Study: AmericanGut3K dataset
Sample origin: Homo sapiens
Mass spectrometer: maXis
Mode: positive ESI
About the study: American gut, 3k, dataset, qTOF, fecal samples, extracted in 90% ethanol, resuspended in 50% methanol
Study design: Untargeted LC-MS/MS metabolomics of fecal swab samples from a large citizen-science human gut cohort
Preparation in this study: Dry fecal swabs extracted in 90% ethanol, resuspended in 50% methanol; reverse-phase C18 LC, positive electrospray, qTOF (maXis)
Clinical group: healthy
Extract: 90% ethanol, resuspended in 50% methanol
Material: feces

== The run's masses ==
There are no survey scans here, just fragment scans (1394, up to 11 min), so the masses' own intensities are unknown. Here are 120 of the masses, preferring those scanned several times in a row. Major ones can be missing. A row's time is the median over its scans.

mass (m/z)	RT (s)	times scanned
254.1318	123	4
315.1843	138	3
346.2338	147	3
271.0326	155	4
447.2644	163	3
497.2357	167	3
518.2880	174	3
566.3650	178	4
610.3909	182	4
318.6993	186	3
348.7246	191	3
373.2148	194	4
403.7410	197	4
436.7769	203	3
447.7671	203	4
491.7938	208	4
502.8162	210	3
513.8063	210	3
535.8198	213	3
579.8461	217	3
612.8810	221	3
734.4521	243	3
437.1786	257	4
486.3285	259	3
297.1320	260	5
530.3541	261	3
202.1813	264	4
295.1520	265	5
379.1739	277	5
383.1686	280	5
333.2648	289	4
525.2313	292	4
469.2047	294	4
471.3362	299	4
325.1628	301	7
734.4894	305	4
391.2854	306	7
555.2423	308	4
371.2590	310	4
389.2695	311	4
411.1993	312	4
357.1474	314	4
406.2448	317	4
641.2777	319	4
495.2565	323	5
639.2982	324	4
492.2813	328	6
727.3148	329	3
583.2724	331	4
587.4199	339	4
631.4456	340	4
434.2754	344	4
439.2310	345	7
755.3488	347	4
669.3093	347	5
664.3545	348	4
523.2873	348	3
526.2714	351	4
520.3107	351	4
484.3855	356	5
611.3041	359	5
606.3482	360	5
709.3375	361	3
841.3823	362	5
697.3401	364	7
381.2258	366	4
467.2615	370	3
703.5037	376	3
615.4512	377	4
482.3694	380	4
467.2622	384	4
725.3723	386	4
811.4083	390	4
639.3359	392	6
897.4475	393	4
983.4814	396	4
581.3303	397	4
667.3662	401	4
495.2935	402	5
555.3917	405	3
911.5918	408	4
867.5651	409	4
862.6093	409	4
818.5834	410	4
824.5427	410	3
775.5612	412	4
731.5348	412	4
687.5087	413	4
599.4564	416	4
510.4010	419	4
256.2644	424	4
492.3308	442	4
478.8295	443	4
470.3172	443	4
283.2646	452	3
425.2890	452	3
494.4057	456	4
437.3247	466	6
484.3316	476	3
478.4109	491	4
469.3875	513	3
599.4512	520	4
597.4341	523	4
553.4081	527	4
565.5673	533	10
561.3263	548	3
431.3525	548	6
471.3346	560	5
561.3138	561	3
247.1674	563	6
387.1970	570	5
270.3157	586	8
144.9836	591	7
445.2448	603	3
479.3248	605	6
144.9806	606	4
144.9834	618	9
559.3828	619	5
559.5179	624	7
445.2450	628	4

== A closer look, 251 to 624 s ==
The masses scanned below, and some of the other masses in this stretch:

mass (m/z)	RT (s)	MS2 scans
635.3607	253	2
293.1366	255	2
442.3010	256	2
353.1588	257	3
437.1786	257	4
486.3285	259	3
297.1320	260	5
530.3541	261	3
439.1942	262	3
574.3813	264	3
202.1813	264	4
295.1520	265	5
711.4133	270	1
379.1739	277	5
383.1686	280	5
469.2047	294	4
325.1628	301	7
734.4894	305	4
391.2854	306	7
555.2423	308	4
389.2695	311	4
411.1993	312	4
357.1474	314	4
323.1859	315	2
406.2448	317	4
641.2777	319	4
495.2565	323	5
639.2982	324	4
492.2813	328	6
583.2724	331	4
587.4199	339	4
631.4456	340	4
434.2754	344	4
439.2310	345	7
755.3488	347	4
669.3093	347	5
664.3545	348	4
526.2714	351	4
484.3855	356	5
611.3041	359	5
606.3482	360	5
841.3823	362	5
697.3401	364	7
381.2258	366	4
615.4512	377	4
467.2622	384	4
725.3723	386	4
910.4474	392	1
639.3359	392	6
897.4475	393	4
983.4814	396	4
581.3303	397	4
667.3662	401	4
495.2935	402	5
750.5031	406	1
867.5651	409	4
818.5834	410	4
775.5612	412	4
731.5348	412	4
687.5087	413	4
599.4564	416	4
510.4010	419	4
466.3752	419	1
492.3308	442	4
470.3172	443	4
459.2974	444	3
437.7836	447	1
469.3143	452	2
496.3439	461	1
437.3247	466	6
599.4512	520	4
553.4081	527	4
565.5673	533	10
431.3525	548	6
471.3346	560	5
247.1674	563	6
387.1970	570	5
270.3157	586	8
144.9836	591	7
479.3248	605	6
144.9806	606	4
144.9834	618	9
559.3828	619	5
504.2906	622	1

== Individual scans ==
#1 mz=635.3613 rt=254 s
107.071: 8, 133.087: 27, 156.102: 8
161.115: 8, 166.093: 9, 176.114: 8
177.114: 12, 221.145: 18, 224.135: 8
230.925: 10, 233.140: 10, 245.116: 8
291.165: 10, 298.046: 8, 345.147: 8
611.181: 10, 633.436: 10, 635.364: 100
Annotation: Best ion formula, uncertain: C29H56NaO13+. Another ion of the same compound would help confirm this.

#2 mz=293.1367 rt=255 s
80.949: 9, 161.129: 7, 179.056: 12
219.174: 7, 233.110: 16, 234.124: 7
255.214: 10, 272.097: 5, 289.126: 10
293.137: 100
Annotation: Best ion formula, uncertain: C14H22NaO5+. This scan alone may not settle the call.

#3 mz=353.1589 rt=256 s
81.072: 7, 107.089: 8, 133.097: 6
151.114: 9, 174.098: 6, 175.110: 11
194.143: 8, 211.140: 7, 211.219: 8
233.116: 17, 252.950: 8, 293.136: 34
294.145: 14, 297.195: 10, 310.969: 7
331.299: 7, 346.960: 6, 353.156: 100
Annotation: Best ion formula, uncertain: C16H26NaO7+. This scan alone may not settle the call.

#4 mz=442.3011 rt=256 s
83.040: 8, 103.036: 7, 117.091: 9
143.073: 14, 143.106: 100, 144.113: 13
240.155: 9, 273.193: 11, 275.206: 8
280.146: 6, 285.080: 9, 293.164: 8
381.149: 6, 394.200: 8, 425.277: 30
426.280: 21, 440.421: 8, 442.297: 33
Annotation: Best ion formula, uncertain: C20H44NO9+. Another ion of the same compound would help confirm this. Estimated probability 0.68.
Assigned peaks: 442.297 C20H44NO9+ (precursor); 143.106 C8H15O2+; 117.091 C6H13O2+

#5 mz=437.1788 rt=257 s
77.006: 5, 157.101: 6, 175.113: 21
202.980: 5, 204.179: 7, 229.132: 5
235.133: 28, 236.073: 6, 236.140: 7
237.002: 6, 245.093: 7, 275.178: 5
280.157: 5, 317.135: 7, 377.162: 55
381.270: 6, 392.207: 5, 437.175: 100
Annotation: The ion is C20H30NaO9+. This scan alone may not settle the call.

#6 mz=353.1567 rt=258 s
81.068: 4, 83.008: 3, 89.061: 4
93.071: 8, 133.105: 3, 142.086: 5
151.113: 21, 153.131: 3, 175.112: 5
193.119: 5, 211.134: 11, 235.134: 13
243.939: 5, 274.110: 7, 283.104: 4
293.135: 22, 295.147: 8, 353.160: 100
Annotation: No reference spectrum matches. Formula: undetermined. Losses from the precursor: C2H4O2 to 293.135. Small ions: 89.061 C4H9O2+.

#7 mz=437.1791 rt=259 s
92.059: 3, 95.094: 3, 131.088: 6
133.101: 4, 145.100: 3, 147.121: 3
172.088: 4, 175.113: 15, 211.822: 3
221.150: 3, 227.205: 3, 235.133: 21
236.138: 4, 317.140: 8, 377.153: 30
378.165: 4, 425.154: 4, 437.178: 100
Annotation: The ion is C20H30NaO9+. This scan alone may not settle the call.

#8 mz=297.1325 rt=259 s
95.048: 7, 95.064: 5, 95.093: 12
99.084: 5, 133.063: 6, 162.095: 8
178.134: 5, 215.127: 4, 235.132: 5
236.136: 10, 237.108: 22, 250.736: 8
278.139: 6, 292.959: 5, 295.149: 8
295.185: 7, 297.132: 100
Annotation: The ion is C13H22NaO6+. This scan alone may not settle the call.

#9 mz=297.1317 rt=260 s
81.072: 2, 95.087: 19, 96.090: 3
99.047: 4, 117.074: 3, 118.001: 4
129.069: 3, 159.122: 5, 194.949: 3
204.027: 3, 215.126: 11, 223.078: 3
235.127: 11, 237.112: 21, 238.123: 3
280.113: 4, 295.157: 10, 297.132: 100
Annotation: The ion is C13H22NaO6+. This scan alone may not settle the call.

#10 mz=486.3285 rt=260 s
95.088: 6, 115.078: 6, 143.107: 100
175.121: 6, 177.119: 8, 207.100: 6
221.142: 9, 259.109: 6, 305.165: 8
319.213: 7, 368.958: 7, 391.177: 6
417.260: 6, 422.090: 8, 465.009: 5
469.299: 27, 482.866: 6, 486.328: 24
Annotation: Best ion formula, uncertain: C22H48NO10+. Another ion of the same compound would help confirm this. Estimated probability 0.71.
Assigned peaks: 486.328 C22H48NO10+ (precursor); 469.299 C22H45O10+ (NH3 lost); 207.100 C12H15O3+; 143.107 C8H15O2+

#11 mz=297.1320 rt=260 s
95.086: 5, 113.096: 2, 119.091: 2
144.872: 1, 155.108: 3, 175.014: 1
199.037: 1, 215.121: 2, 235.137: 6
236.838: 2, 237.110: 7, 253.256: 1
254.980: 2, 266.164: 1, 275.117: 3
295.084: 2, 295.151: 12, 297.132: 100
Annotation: The ion is C13H22NaO6+. This scan alone may not settle the call.

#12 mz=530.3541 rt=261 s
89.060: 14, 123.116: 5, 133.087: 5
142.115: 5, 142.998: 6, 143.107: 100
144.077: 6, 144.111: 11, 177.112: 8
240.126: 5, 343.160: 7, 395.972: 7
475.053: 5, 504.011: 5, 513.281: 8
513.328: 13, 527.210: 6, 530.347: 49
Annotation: Tentatively CCCCCC(=O)OCCOCCOCCOCCOCCOCCOCCOCCOCCO (C24H48O11, [M+NH4]+). This scan alone may not settle the call. Estimated probability 0.63.
Assigned peaks: 530.347 C24H52NO11+ (precursor); 513.328 C24H49O11+ (NH3 lost); 343.160 C13H27O10+; 177.112 C8H17O4+; 143.107 C8H15O2+; 123.116 C9H15+; 89.060 C4H9O2+
Ranked candidates for C24H48O11 [M+NH4]+: 0.63 CCCCCC(=O)OCCOCCOCCOCCOCCOCCOCCOCCOCCO; 0.37 none of these

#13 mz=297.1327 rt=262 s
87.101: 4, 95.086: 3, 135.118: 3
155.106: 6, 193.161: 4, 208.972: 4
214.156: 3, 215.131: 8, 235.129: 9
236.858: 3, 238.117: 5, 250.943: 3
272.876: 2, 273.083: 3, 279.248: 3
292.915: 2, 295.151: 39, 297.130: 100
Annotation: Best ion formula, uncertain: C13H22NaO6+. This scan alone may not settle the call.

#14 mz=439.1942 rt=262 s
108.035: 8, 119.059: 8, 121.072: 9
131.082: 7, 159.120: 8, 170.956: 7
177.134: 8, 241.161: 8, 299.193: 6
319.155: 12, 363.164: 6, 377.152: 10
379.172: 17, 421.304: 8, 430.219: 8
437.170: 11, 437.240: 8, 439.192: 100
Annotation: Best ion formula, uncertain: C20H32NaO9+. This scan alone may not settle the call.

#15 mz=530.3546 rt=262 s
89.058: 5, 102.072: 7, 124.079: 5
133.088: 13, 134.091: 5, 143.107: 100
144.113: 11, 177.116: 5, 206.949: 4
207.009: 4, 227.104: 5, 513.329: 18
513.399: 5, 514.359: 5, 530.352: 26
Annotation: C24H52NO11+; most likely C24H48O11 as [M+NH4]+. No structure assigned. Estimated probability 0.92. Likely class: Fatty Acyls. This scan alone may not settle the call.
Assigned peaks: 530.352 C24H52NO11+ (precursor); 513.329 C24H49O11+ (NH3 lost); 143.107 C8H15O2+
Ranked candidates for C24H48O11 [M+NH4]+: 0.39 CCCCCC(=O)OCCOCCOCCOCCOCCOCCOCCOCCOCCO; 0.06 CCC(C)CC(=O)OCCOCCOCCOCCOCCOCCOCCOCCOCCO (in silico); 0.55 none of these

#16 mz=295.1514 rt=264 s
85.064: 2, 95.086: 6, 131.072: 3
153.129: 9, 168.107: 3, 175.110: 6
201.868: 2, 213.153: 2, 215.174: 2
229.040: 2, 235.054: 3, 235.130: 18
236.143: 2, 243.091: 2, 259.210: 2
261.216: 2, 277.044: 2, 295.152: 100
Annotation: Best ion formula, uncertain: C14H24NaO5+.

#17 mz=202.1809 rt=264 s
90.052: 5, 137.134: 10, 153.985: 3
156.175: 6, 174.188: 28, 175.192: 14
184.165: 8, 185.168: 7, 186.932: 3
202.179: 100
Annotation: The ion is C11H24NO2+. This scan alone may not settle the call.

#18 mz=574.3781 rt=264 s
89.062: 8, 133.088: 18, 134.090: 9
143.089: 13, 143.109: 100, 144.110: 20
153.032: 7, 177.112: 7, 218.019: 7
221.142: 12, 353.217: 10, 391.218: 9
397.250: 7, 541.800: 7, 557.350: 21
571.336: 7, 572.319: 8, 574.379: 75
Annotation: Best ion formula, uncertain: C26H56NO12+. Much of the strong signal is not assigned to this ion.

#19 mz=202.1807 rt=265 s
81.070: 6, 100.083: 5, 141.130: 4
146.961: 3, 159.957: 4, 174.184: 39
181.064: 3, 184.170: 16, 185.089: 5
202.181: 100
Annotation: C11H24NO2+; most likely C11H23NO2 as [M+H]+. No structure assigned. Estimated probability 0.78.
Assigned peaks: 202.181 C11H24NO2+ (precursor); 184.170 C11H22NO+ (H2O lost); 174.184 C10H24NO+ (CO lost); 81.070 C6H9+
Ranked candidates for C11H23NO2 [M+H]+: 0.13 11-aminoundecanoicacid, NCCCCCCCCCCC(=O)O; 0.05 3-hydroxyundecanamide, CCCCCCCCC(O)CC(N)=O; 0.82 none of these

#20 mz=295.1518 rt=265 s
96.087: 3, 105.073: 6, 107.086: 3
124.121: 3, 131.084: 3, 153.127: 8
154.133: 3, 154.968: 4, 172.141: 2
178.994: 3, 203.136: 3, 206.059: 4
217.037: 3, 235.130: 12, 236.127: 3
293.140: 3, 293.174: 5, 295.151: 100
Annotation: Best ion formula, uncertain: C14H24NaO5+.

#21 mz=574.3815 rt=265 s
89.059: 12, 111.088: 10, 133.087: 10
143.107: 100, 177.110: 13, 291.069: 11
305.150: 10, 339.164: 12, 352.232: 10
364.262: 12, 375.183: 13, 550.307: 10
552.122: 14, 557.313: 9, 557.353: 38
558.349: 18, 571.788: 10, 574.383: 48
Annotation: C26H56NO12+; most likely C26H52O12 as [M+NH4]+. No structure assigned. This scan alone may not settle the call. Estimated probability 0.92.
Assigned peaks: 574.383 C26H56NO12+ (precursor); 558.349 C25H52NO12+ (CH4 lost); 557.353 C26H53O12+ (NH3 lost); 375.183 C14H31O11+; 352.232 C16H34NO7+; 291.069 C11H15O9+; 143.107 C8H15O2+; 89.059 C4H9O2+
Ranked candidates for C26H52O12 [M+NH4]+: 0.38 CCCCCC(=O)OCCOCCOCCOCCOCCOCCOCCOCCOCCOCCO; 0.07 CCC(C)(C)C(=O)OCCOCCOCCOCCOCCOCCOCCOCCOCCOCCO; 0.55 none of these

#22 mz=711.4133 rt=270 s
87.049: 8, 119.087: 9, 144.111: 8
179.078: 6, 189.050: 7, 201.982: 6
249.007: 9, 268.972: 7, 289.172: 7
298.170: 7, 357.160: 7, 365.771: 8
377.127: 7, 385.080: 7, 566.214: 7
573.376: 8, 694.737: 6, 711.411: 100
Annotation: Best ion formula, uncertain: C32H64NaO15+. Another ion of the same compound would help confirm this.

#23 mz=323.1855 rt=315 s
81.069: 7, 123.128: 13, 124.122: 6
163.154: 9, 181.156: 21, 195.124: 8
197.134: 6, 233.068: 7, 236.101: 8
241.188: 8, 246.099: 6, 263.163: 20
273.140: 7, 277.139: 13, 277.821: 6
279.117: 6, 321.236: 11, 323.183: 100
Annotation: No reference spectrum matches. Formula: undetermined. Losses from the precursor: C2H4O2 to 263.163. Small ions: 163.154 C6H19N4O+, 81.069 C6H9+.

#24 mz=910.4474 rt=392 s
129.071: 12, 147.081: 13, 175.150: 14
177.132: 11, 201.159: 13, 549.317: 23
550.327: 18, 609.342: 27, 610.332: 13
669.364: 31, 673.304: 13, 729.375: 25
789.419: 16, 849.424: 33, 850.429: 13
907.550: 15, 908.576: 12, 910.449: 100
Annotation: Best ion formula, uncertain: C44H70NaO18+. What was isolated is the M+1 isotope of that ion. Estimated probability 0.82.

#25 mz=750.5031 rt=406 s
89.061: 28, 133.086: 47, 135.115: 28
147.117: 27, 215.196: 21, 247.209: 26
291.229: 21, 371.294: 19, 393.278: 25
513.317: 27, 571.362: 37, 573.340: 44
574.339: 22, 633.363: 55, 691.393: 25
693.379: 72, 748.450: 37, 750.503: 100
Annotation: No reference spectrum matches. Formula: undetermined. Small ions: 147.117 C11H15+.

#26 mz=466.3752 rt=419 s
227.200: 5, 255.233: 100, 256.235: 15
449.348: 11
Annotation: Best ion formula, uncertain: C24H52NO7+. This scan alone may not settle the call.

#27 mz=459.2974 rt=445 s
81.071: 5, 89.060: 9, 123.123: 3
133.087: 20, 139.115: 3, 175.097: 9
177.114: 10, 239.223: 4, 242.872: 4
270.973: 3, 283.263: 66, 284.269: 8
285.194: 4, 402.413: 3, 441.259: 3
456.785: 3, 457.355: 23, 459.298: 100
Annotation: Best ion formula, uncertain: C24H43O8+. This scan alone may not settle the call. Estimated probability 0.76.
Assigned peaks: 459.298 C24H43O8+ (precursor); 283.263 C18H35O2+; 175.097 C8H15O4+; 89.060 C4H9O2+

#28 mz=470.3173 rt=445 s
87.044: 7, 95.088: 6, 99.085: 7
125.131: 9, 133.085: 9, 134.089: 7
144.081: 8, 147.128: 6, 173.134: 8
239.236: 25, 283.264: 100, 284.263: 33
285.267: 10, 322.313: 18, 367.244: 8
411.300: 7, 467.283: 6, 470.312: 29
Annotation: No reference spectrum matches. Formula: undetermined. Small ions: 144.081 C10H10N+, 125.131 C9H17+, 87.044 C4H7O2+.

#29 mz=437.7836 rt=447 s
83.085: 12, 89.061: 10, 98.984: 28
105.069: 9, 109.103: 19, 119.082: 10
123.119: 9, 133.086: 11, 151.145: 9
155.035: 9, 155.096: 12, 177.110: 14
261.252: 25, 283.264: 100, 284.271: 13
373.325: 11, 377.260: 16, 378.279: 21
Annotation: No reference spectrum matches. Formula: undetermined. Small ions: 105.069 C8H9+, 83.085 C6H11+.

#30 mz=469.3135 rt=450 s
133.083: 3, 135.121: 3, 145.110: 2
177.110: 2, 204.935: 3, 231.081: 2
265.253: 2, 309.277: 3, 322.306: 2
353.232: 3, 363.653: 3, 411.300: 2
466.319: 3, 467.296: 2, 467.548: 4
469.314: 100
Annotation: Best ion formula, uncertain: C26H45O7+. This scan alone may not settle the call.

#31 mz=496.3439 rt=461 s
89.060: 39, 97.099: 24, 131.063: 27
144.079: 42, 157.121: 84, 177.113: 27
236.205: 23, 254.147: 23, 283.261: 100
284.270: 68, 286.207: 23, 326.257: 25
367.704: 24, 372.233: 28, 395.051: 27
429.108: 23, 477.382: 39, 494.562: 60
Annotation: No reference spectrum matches. Formula: undetermined. Small ions: 89.060 C4H9O2+.

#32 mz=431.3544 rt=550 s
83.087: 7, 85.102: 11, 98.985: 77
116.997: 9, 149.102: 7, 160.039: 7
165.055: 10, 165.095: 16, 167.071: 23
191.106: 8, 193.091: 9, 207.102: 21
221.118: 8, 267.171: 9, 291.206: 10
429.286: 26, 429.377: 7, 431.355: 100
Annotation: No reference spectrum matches. Formula: undetermined. Small ions: 167.071 C9H11O3+.

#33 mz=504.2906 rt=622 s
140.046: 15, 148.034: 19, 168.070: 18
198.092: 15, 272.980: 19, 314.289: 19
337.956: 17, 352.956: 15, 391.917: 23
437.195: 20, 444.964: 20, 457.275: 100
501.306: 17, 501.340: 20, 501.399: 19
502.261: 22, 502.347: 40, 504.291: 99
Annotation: Best ion formula, uncertain: C26H43NNaO7+. This scan alone may not settle the call.

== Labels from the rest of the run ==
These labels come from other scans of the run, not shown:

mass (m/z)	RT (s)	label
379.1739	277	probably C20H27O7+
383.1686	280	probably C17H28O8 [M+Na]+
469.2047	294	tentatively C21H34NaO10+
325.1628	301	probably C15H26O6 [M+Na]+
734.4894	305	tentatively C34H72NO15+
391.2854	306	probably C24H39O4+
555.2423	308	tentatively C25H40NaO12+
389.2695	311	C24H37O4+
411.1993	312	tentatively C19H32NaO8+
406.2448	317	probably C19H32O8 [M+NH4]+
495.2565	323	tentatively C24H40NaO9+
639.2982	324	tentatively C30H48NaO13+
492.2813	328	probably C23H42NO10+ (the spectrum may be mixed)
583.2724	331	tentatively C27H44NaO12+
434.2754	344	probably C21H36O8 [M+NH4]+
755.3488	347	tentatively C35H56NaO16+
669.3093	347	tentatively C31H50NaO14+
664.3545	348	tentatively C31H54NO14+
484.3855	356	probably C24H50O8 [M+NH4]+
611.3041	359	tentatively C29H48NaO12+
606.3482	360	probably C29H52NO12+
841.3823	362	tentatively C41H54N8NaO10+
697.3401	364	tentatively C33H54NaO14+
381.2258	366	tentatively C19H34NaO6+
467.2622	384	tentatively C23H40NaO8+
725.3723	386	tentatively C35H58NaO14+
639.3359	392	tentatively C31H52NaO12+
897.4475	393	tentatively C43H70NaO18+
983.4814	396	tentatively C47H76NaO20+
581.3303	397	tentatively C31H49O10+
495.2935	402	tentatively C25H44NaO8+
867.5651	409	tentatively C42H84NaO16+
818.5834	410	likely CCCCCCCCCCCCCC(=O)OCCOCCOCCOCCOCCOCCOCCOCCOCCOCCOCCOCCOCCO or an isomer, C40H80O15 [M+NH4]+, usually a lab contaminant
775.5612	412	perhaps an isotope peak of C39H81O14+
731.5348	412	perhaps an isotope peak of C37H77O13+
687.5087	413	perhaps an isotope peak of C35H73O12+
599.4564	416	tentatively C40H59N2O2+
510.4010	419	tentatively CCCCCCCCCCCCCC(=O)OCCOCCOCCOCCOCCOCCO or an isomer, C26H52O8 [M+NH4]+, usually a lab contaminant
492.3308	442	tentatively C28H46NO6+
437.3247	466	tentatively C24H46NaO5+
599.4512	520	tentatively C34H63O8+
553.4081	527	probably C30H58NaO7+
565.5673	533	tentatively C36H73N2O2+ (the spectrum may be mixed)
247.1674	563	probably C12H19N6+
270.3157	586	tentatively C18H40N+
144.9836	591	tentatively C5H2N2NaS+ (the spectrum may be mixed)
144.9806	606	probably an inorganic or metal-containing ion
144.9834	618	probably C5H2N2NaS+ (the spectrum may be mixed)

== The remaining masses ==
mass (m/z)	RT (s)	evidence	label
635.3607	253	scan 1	tentatively C29H56NaO13+
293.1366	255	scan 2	tentatively C14H22NaO5+
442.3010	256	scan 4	tentatively C20H44NO9+, in a PEG-type series, so probably a contaminant
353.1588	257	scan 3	tentatively C16H26NaO7+
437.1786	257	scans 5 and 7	probably C20H30NaO9+
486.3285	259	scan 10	tentatively C22H48NO10+, in a PEG-type series, so probably a contaminant
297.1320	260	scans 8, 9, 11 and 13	probably C13H22NaO6+
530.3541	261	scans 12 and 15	tentatively CCCCCC(=O)OCCOCCOCCOCCOCCOCCOCCOCCOCCO, C24H48O11 [M+NH4]+, usually a lab contaminant
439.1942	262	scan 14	tentatively C20H32NaO9+
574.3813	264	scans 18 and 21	probably C26H52O12 [M+NH4]+, in a PEG-type series, so probably a contaminant
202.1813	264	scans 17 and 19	probably C11H23NO2 [M+H]+
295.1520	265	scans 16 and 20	tentatively C14H24NaO5+
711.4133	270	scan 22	tentatively C32H64NaO15+
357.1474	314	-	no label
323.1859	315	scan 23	no label
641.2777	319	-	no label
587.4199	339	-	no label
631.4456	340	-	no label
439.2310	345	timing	probably [M+Na]+ of the molecule that gives 434.2754 (C21H36O8)
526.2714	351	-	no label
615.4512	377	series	probably an ethoxylated polymer, in a series 44.026 Da apart in neutral mass
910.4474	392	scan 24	perhaps an isotope peak of C44H70NaO18+
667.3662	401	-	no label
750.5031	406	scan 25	no label
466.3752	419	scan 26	tentatively C24H52NO7+
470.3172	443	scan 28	no label
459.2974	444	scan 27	tentatively C24H43O8+
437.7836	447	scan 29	no label
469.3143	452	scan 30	tentatively C26H45O7+
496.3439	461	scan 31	no label
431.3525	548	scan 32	no label
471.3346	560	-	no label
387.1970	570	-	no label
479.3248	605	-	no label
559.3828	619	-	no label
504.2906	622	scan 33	tentatively C26H43NNaO7+

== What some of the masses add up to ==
- At 344 s, 2 masses probably come from one molecule, C21H36O8: 434.2754 [M+NH4]+ and 439.2310 [M+Na]+.